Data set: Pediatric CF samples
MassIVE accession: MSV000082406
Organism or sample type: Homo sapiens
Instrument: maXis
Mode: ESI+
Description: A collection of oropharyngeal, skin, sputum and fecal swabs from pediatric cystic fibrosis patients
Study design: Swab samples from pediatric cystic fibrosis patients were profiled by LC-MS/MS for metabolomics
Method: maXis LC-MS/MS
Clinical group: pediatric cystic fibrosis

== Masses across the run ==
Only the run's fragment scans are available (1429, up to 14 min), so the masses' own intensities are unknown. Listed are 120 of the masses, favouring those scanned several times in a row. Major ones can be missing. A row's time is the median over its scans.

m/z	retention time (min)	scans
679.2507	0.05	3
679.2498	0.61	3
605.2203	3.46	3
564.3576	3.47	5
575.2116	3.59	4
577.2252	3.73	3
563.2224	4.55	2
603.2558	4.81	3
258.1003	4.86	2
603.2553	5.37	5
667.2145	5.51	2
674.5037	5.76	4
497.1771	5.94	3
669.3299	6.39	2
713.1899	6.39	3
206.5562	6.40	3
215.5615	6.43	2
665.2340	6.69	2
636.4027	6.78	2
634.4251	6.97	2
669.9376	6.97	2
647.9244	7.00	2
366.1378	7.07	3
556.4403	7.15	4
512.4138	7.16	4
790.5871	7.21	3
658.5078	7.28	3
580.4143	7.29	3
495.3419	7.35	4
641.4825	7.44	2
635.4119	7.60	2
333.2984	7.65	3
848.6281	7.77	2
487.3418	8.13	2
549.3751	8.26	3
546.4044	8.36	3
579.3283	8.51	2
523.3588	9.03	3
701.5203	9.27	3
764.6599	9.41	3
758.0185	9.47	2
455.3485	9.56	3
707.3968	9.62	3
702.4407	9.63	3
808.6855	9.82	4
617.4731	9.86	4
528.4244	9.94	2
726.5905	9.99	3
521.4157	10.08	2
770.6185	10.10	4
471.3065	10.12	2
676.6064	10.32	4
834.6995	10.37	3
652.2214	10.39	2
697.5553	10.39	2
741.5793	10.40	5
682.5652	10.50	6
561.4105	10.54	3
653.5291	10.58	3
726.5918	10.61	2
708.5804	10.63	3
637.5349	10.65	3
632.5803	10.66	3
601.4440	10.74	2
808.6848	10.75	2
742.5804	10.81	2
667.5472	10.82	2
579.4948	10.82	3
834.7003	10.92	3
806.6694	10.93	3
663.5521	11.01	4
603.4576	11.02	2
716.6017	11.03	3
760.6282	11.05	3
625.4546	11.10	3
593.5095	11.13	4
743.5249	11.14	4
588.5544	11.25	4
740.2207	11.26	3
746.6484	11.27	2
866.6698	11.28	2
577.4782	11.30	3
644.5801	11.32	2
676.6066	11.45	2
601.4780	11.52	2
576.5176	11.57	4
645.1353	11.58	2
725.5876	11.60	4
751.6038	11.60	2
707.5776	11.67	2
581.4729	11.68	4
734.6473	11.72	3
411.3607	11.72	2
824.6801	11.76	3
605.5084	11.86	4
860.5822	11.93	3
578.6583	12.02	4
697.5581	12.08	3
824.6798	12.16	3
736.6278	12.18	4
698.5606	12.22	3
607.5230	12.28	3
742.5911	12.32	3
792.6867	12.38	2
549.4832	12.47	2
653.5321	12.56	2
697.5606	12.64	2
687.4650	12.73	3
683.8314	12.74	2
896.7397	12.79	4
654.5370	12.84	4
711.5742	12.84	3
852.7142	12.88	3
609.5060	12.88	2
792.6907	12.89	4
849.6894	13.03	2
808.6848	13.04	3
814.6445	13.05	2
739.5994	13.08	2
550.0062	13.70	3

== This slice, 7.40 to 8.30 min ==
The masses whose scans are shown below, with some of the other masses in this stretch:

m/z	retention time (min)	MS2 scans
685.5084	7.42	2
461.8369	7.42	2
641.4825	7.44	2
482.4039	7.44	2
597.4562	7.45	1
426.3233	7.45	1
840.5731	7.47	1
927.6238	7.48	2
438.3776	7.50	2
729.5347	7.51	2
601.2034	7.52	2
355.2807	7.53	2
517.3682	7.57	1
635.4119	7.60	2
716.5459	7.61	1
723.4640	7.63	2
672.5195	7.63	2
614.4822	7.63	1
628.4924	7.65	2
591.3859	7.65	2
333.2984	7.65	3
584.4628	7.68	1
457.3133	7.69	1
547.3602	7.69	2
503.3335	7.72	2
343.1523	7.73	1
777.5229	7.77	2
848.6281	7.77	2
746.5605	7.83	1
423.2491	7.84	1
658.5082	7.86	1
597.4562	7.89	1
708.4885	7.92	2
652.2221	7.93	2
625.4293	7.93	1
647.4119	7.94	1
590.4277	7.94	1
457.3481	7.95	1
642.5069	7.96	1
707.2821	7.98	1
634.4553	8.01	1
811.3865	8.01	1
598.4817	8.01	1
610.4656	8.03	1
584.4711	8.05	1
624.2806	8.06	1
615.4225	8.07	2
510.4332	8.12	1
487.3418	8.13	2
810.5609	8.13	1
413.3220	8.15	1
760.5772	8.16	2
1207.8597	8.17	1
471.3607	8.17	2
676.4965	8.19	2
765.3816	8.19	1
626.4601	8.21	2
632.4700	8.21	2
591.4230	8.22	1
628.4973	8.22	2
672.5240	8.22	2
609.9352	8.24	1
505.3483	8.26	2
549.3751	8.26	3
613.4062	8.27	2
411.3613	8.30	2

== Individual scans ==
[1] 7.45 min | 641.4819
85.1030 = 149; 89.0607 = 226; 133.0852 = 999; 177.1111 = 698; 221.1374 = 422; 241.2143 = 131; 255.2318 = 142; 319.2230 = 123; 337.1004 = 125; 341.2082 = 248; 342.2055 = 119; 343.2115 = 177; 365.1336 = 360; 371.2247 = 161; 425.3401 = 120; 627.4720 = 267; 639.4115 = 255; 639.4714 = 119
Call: Ion C33H69O11+, likely [M+H]+ of C33H68O11; structure open. Confidence 0.74.
Annotated peaks:
133.0852 C6H13O3+
177.1111 C8H17O4+
221.1374 C10H21O5+
241.2143 C15H29O2+
255.2318 C16H31O2+
343.2115 C18H31O6+
371.2247 C16H35O9+
Structure candidates for C33H68O11 [M+H]+, most likely first:
C13-Alcohol-10-ethoxylate, CCCCCCCCCCCCCOCCOCCOCCOCCOCCOCCOCCOCCOCCOCCO (29%)
something else (71%)

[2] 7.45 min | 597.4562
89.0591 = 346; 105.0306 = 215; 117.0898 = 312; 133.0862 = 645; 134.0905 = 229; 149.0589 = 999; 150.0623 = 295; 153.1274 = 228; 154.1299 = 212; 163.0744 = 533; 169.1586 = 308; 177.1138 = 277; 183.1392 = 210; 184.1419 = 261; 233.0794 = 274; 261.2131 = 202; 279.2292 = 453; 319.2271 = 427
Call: Best ion formula, uncertain: C31H65O10+.

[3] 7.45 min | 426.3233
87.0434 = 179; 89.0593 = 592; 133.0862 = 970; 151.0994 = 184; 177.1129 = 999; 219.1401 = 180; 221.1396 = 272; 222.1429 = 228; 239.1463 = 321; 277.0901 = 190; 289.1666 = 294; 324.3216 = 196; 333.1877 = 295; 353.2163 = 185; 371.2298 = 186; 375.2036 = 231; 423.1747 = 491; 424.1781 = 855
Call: Low-mass fragments fit 133.0862 C6H13O3+, 89.0593 C4H9O2+, 87.0434 C4H7O2+. Often a marker: 133.0862 (polyethylene glycol unit), 89.0593 (polyethylene glycol unit); isomers are possible. Formula: undetermined. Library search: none.

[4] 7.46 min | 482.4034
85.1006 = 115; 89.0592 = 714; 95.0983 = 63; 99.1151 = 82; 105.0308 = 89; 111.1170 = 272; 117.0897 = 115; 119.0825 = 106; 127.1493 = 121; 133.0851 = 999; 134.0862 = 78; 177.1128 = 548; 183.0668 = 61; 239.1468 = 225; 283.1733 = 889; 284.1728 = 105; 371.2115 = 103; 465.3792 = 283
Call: Ion C25H56NO7+, likely [M+NH4]+ of C25H52O7; structure open. This scan alone may not settle the call. Confidence 0.92.
Annotated peaks:
85.1006 C6H13+
111.1170 C8H15+
117.0897 C6H13O2+
283.1733 C12H27O7+
465.3792 C25H53O7+ (loss of NH3)
Structure candidates for C25H52O7 [M+NH4]+, most likely first:
CCCCCCCCCCCCCOCCOCCOCCOCCOCCOCCO (16%)
CC(C)CCCCCCCCCCOCCOCCOCCOCCOCCOCCO (12%)
something else (72%)

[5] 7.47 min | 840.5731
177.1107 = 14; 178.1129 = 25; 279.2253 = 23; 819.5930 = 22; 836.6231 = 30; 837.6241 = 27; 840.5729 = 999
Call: Best ion formula, uncertain: C46H83NO10P+. This scan alone may not settle the call.

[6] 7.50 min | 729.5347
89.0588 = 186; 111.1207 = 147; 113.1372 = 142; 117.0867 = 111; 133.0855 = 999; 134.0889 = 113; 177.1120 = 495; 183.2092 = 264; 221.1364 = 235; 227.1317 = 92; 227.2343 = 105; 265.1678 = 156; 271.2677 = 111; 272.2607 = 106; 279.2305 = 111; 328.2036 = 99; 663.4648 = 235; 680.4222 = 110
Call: Ion C37H77O13+, likely [M+H]+ of C37H76O13; structure open. Confidence 0.78.
Annotated peaks:
89.0588 C4H9O2+
133.0855 C6H13O3+
177.1120 C8H17O4+
279.2305 C18H31O2+
663.4648 C35H67O11+
Structure candidates for C37H76O13 [M+H]+, most likely first:
CCCCCCCCCCCCCOCCOCCOCCOCCOCCOCCOCCOCCOCCOCCOCCOCCO (38%)
something else (62%)

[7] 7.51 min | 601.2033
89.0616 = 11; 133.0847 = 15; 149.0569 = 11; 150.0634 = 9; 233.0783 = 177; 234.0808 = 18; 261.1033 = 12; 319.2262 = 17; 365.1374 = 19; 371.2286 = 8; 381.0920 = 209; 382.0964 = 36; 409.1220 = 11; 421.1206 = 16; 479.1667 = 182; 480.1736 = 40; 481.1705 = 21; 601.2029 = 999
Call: Best ion formula, uncertain: C32H34NaO10+. This scan alone may not settle the call. Confidence 0.76.
Annotated peaks:
133.0847 C6H13O3+
149.0569 C7H10NaO2+
233.0783 C11H14NaO4+
365.1374 C22H21O5+
381.0920 C19H18NaO7+
480.1736 C25H29NaO8+•
601.2029 C32H34NaO10+ precursor

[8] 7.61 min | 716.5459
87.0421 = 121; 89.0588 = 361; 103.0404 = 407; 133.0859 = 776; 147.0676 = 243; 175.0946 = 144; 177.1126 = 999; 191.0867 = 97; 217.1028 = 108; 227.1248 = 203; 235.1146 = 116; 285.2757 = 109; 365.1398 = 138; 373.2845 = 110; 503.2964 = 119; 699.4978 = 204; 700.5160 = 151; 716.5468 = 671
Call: Best ion formula, uncertain: C36H78NO12+. This scan alone may not settle the call. Confidence 0.70.
Annotated peaks:
89.0588 C4H9O2+
133.0859 C6H13O3+
177.1126 C8H17O4+
700.5160 C35H74NO12+ (loss of CH4)
716.5468 C36H78NO12+ precursor

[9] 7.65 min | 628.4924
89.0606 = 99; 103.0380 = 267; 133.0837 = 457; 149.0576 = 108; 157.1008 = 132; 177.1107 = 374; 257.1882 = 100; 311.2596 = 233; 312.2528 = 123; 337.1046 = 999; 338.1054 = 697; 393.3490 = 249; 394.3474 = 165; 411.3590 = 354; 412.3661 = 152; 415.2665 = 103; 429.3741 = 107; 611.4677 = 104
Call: Best ion formula, uncertain: C39H66NO5+.

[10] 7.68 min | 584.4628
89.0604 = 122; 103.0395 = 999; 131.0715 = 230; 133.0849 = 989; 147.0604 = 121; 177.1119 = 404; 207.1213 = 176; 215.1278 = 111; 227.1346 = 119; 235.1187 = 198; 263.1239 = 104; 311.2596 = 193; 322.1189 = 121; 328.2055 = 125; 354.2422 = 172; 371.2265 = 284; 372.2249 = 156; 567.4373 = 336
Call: Losses from the precursor: NH3 to 567.4373. Low-mass fragments fit 103.0395 C4H7O3+. Formula: undetermined. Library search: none.

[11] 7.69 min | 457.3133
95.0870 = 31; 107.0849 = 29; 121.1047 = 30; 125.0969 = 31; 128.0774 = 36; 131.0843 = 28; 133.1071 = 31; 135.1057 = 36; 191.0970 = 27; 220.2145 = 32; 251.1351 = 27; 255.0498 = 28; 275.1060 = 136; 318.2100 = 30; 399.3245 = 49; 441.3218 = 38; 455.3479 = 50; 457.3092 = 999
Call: Low-mass fragments fit 131.0843 C10H11+, 107.0849 C8H11+. Formula: undetermined. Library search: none.

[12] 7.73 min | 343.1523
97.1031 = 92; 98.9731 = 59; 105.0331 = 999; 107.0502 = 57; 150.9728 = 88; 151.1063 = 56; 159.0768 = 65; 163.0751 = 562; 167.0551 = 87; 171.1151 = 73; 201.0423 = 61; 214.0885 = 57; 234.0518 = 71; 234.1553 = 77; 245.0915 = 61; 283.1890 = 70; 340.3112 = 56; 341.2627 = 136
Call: [M+H]+ of C20H22O5; a weak lead is Di(propylene glycol) dibenzoate, CC(COCC(C)OC(=O)c1ccccc1)OC(=O)c1ccccc1 or something close to it. Confidence 0.68.
Annotated peaks:
105.0331 C7H5O+
163.0751 C10H11O2+
Structure candidates for C20H22O5 [M+H]+, most likely first:
Di(propylene glycol) dibenzoate, CC(COCC(C)OC(=O)c1ccccc1)OC(=O)c1ccccc1 (43%)
3-(2-benzoyloxypropoxy)propyl benzoate, CC(COCCCOC(=O)c1ccccc1)OC(=O)c1ccccc1 (12%)
2-(2-benzoyloxypropoxy)propyl benzoate, CC(COC(=O)c1ccccc1)OCC(C)OC(=O)c1ccccc1 (9%)
3-(3-benzoyloxypropoxy)propyl benzoate, O=C(OCCCOCCCOC(=O)c1ccccc1)c1ccccc1 (8%)
something else (28%)

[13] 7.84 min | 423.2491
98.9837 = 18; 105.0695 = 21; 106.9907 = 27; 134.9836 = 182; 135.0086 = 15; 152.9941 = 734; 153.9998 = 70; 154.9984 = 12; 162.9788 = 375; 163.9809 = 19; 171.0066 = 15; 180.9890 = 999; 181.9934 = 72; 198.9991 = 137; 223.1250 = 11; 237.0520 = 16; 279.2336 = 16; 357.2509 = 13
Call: [M+H]+ of C20H39O7P; a weak lead is dibutyl 2-dibutoxyphosphorylbutanedioate, CCCCOC(=O)CC(C(=O)OCCCC)P(=O)(OCCCC)OCCCC or something close to it. Confidence 0.52.
Annotated peaks:
134.9836 C3H4O4P+
152.9941 C3H6O5P+
162.9788 C4H4O5P+
180.9890 C4H6O6P+
198.9991 C4H8O7P+
Structure candidates for C20H39O7P [M+H]+, most likely first:
dibutyl 2-dibutoxyphosphorylbutanedioate, CCCCOC(=O)CC(C(=O)OCCCC)P(=O)(OCCCC)OCCCC (47%)
something else (53%)

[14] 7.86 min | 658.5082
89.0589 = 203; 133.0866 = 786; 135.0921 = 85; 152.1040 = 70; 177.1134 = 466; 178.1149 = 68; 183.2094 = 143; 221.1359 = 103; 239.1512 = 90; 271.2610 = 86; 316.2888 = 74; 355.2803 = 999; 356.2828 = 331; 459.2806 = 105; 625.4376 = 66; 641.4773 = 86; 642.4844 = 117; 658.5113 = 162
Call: The ion is C33H72NO11+. This scan alone may not settle the call.

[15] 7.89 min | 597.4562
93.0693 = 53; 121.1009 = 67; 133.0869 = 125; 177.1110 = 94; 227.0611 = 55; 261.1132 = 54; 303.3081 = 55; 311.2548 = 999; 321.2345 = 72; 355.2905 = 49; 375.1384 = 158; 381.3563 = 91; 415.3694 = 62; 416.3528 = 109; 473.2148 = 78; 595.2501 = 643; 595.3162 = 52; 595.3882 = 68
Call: Low-mass fragments fit 121.1009 C9H13+, 93.0693 C7H9+. Formula: undetermined. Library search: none.

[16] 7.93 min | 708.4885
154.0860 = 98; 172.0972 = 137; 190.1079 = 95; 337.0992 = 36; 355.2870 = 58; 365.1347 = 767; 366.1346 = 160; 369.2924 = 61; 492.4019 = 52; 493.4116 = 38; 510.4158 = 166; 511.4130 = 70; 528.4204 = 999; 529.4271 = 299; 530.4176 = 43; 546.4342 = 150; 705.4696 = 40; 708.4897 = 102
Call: Losses from the precursor: C6H10O5 to 546.4342. Low-mass fragments fit 172.0972 C8H14NO3+, 154.0860 C8H12NO2+. Formula: undetermined. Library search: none.

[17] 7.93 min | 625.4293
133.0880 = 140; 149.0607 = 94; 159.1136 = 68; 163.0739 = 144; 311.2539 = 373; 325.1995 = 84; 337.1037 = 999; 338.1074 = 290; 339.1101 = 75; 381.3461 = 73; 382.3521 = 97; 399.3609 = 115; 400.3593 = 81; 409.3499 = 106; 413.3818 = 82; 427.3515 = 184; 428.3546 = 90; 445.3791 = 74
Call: Formula: undetermined. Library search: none.

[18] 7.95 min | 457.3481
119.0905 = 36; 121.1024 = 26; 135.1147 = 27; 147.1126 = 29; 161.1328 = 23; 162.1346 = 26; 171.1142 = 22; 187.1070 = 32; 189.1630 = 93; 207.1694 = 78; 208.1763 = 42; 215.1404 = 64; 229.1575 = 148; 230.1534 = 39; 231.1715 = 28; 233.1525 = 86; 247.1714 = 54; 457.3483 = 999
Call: Low-mass fragments fit 161.1328 C12H17+, 147.1126 C6H15N2O2+. Formula: undetermined. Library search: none.

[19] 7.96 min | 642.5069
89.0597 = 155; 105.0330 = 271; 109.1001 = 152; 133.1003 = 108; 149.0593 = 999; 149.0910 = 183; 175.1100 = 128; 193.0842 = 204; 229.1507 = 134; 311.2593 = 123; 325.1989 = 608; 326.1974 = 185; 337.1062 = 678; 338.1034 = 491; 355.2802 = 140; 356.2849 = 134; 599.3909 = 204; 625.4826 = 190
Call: Losses from the precursor: NH3 to 625.4826. Low-mass fragments fit 149.0910 C5H13N2O3+, 133.1003 C10H13+, 109.1001 C8H13+, 89.0597 C4H9O2+. Often a marker: 89.0597 (polyethylene glycol unit); isomers are possible. Formula: undetermined. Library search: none.

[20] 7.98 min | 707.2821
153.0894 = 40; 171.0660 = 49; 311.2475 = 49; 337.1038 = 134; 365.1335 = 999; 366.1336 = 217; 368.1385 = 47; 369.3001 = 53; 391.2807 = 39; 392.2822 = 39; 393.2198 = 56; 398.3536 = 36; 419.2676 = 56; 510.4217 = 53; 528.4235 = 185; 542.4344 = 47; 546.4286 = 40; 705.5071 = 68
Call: [2M+Na]+ of C20H22O5; a weak lead is Di(propylene glycol) dibenzoate, CC(COCC(C)OC(=O)c1ccccc1)OC(=O)c1ccccc1 or something close to it. This ion alone may not settle the call. Confidence 0.57.
Annotated peaks:
337.1038 C18H18NaO5+
365.1335 C20H22NaO5+
393.2198 C29H29O+

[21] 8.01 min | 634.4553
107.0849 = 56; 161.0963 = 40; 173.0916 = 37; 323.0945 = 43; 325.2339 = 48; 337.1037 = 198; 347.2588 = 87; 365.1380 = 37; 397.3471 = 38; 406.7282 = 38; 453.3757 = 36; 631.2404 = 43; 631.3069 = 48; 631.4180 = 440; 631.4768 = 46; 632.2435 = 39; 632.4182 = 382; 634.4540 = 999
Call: Low-mass fragments fit 173.0916 C7H13N2O3+, 107.0849 C8H11+. Formula: undetermined. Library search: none.

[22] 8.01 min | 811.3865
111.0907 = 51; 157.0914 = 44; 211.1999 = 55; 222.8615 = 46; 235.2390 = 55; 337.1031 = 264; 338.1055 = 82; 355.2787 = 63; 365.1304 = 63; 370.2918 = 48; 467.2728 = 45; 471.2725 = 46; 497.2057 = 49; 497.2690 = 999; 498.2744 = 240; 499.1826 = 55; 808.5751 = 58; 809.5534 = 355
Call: Ion C42H60NaO14+, likely [M+Na]+ of C42H60O14; structure open. This scan alone may not settle the call. Confidence 0.72.
Annotated peaks:
337.1031 C18H18NaO5+
497.2690 C24H42NaO9+

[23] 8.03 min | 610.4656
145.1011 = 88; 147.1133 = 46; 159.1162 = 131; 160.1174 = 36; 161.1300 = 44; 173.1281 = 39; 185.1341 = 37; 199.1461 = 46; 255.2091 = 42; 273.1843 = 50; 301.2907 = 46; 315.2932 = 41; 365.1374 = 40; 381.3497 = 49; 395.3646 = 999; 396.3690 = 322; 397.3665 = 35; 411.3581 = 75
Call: The ion is C35H64NO7+. This scan alone may not settle the call. Some main peaks are unassigned, so the spectrum may be mixed.

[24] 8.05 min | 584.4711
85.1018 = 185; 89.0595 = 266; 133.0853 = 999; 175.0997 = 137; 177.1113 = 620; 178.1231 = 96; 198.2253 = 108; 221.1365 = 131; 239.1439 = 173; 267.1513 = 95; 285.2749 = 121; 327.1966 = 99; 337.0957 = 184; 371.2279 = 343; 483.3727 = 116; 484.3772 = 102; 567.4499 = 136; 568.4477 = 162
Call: [M+NH4]+ of C30H62O9; a weak lead is CCCCCCCCCCCCCCOCCOCCOCCOCCOCCOCCOCCOCCO or something close to it. Confidence 0.69.
Annotated peaks:
85.1018 C6H13+
89.0595 C4H9O2+
133.0853 C6H13O3+
177.1113 C8H17O4+
178.1231 C11H16NO+
221.1365 C10H21O5+
371.2279 C16H35O9+

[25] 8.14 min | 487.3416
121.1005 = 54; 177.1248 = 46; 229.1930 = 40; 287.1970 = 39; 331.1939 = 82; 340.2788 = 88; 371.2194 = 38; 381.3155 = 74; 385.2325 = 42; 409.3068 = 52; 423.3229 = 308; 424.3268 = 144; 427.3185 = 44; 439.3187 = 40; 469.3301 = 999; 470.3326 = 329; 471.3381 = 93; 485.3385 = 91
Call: The ion is C30H47O5+. This scan alone may not settle the call. Confidence 0.97.
Annotated peaks:
121.1005 C9H13+
381.3155 C27H41O+
409.3068 C28H41O2+ (loss of C2H6O3)
423.3229 C29H43O2+ (loss of CH2O2 + H2O)
427.3185 C28H43O3+ (loss of C2H4O2)
439.3187 C29H43O3+ (loss of CH4O2)
469.3301 C30H45O4+ (loss of H2O)
Structure candidates for C30H46O5 [M+H]+, most likely first:
Quillaic acid, CC1(C)CCC2(C(=O)O)C(O)CC3(C)C(=CCC4C5(C)CCC(O)C(C)(C=O)C5CCC43C)C2C1 (8%)
CC1(C)CCC2(C(=O)O)CCC3(C)C(=CCC4C5(C)CC(O)OCC(C)(C=O)C5CCC43C)C2C1 (5%)
something else (87%)

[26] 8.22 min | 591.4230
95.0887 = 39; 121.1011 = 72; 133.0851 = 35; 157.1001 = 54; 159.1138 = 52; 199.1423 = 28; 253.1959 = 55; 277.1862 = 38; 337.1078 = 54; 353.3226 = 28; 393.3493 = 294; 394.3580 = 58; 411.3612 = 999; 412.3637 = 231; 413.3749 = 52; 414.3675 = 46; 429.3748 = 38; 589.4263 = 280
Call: Ion C35H59O7+, likely [M+H]+ of C35H58O7; structure open. Confidence 0.89.
Annotated peaks:
121.1011 C9H13+
157.1001 C12H13+
393.3493 C29H45+
411.3612 C29H47O+
413.3749 C29H49O+
Structure candidates for C35H58O7 [M+H]+, most likely first:
CCC(CCC(C)C1CCC2C3C(=O)C=C4CC(OC5OC(CO)C(O)C(O)C5O)CCC4(C)C3CCC12C)C(C)C (47%)
something else (53%)

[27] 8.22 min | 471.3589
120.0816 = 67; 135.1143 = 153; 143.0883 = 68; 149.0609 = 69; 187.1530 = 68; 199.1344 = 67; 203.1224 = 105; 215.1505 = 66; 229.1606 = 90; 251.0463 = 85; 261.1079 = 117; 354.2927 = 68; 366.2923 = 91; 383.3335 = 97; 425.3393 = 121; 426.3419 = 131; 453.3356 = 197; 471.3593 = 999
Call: Formula: undetermined. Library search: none.

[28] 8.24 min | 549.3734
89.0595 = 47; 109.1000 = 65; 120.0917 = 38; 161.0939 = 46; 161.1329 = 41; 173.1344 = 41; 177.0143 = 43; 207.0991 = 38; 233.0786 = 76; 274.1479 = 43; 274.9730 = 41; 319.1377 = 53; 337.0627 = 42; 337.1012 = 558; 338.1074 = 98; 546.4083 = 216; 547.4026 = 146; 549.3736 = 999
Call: Low-mass fragments fit 161.1329 C12H17+, 89.0595 C4H9O2+. Formula: undetermined. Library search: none.

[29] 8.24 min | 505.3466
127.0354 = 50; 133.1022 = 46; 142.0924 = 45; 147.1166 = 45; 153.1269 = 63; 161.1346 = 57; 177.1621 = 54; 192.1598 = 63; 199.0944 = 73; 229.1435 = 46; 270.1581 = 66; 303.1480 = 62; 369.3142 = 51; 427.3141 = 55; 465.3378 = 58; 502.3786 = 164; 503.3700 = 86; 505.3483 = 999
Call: Low-mass fragments fit 153.1269 C10H17O+, 147.1166 C11H15+. Formula: undetermined. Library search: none.

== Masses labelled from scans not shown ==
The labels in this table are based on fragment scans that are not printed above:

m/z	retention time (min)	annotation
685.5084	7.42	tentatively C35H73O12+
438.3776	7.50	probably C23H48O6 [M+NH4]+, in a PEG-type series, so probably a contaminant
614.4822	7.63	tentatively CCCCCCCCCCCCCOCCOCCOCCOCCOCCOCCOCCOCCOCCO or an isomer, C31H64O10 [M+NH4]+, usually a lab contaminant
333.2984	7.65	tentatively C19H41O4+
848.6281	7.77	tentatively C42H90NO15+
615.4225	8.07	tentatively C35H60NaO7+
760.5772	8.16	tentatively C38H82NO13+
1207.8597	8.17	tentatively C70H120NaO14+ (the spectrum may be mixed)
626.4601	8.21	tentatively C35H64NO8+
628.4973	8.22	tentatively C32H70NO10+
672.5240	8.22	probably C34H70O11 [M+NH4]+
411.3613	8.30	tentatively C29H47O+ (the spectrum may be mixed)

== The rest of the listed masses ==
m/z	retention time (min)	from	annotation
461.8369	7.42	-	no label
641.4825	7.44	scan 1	probably C33H68O11 [M+H]+
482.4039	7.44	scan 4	probably C25H52O7 [M+NH4]+, in a PEG-type series, so probably a contaminant
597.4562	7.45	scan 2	tentatively C31H65O10+
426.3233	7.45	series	probably a PEG-type polymer or detergent, one of a series 44.026 Da apart in neutral mass
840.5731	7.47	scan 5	tentatively C46H83NO10P+
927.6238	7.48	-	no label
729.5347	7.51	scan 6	probably C37H76O13 [M+H]+
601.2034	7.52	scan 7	tentatively C32H34NaO10+
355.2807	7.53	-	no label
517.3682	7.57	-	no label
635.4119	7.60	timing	probably [M+K]+ of the molecule that gives 614.4822 (tentatively CCCCCCCCCCCCCOCCOCCOCCOCCOCCOCCOCCOCCOCCO or an isomer), usually a lab contaminant
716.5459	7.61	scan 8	tentatively C36H78NO12+
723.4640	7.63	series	probably a PEG-type polymer or detergent, one of a series 44.026 Da apart in neutral mass
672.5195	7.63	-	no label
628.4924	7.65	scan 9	tentatively C39H66NO5+
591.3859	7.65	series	probably a PEG-type polymer or detergent, one of a series 44.026 Da apart in neutral mass
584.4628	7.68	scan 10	no label
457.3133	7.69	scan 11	no label
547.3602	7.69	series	probably a PEG-type polymer or detergent, one of a series 44.026 Da apart in neutral mass
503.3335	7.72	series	probably a PEG-type polymer or detergent, one of a series 44.026 Da apart in neutral mass
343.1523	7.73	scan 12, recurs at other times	tentatively Di(propylene glycol) dibenzoate or an isomer, C20H22O5 [M+H]+, usually a lab contaminant (perhaps background, or a peak's tail)
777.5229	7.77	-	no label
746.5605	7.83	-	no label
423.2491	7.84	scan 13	tentatively dibutyl 2-dibutoxyphosphorylbutanedioate or an isomer, C20H39O7P [M+H]+, usually a lab contaminant
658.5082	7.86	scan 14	probably C33H72NO11+, in a PEG-type series, so probably a contaminant
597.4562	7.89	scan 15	no label
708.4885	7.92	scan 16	no label
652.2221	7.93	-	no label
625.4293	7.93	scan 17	no label
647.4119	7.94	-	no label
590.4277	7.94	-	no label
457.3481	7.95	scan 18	no label
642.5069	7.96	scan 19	no label
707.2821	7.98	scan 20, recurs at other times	tentatively Di(propylene glycol) dibenzoate or an isomer, C20H22O5 [2M+Na]+, usually a lab contaminant (perhaps background, or a peak's tail)
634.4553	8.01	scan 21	no label
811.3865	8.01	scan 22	probably C42H60O14 [M+Na]+
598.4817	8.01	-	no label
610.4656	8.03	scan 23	probably C35H64NO7+ (the spectrum may be mixed)
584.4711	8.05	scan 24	tentatively CCCCCCCCCCCCCCOCCOCCOCCOCCOCCOCCOCCOCCO or an isomer, C30H62O9 [M+NH4]+, usually a lab contaminant
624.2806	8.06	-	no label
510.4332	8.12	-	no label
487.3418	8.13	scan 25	probably C30H47O5+
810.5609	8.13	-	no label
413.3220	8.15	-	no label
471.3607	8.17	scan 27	no label
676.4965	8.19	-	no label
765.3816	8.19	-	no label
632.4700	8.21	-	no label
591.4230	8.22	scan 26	probably C35H58O7 [M+H]+
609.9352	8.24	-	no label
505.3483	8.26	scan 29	no label
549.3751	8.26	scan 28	no label
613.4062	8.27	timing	probably [M+Na]+ of the molecule that gives 591.4230 (C35H58O7)

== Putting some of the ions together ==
- At 7.63 min, 2 masses probably come from one molecule, tentatively CCCCCCCCCCCCCOCCOCCOCCOCCOCCOCCOCCOCCOCCO or an isomer (C31H64O10), usually a lab contaminant: 614.4822 [M+NH4]+ and 635.4119 [M+K]+.
- At 8.22 min, 2 masses probably come from one molecule, C35H58O7: 591.4230 [M+H]+ and 613.4062 [M+Na]+.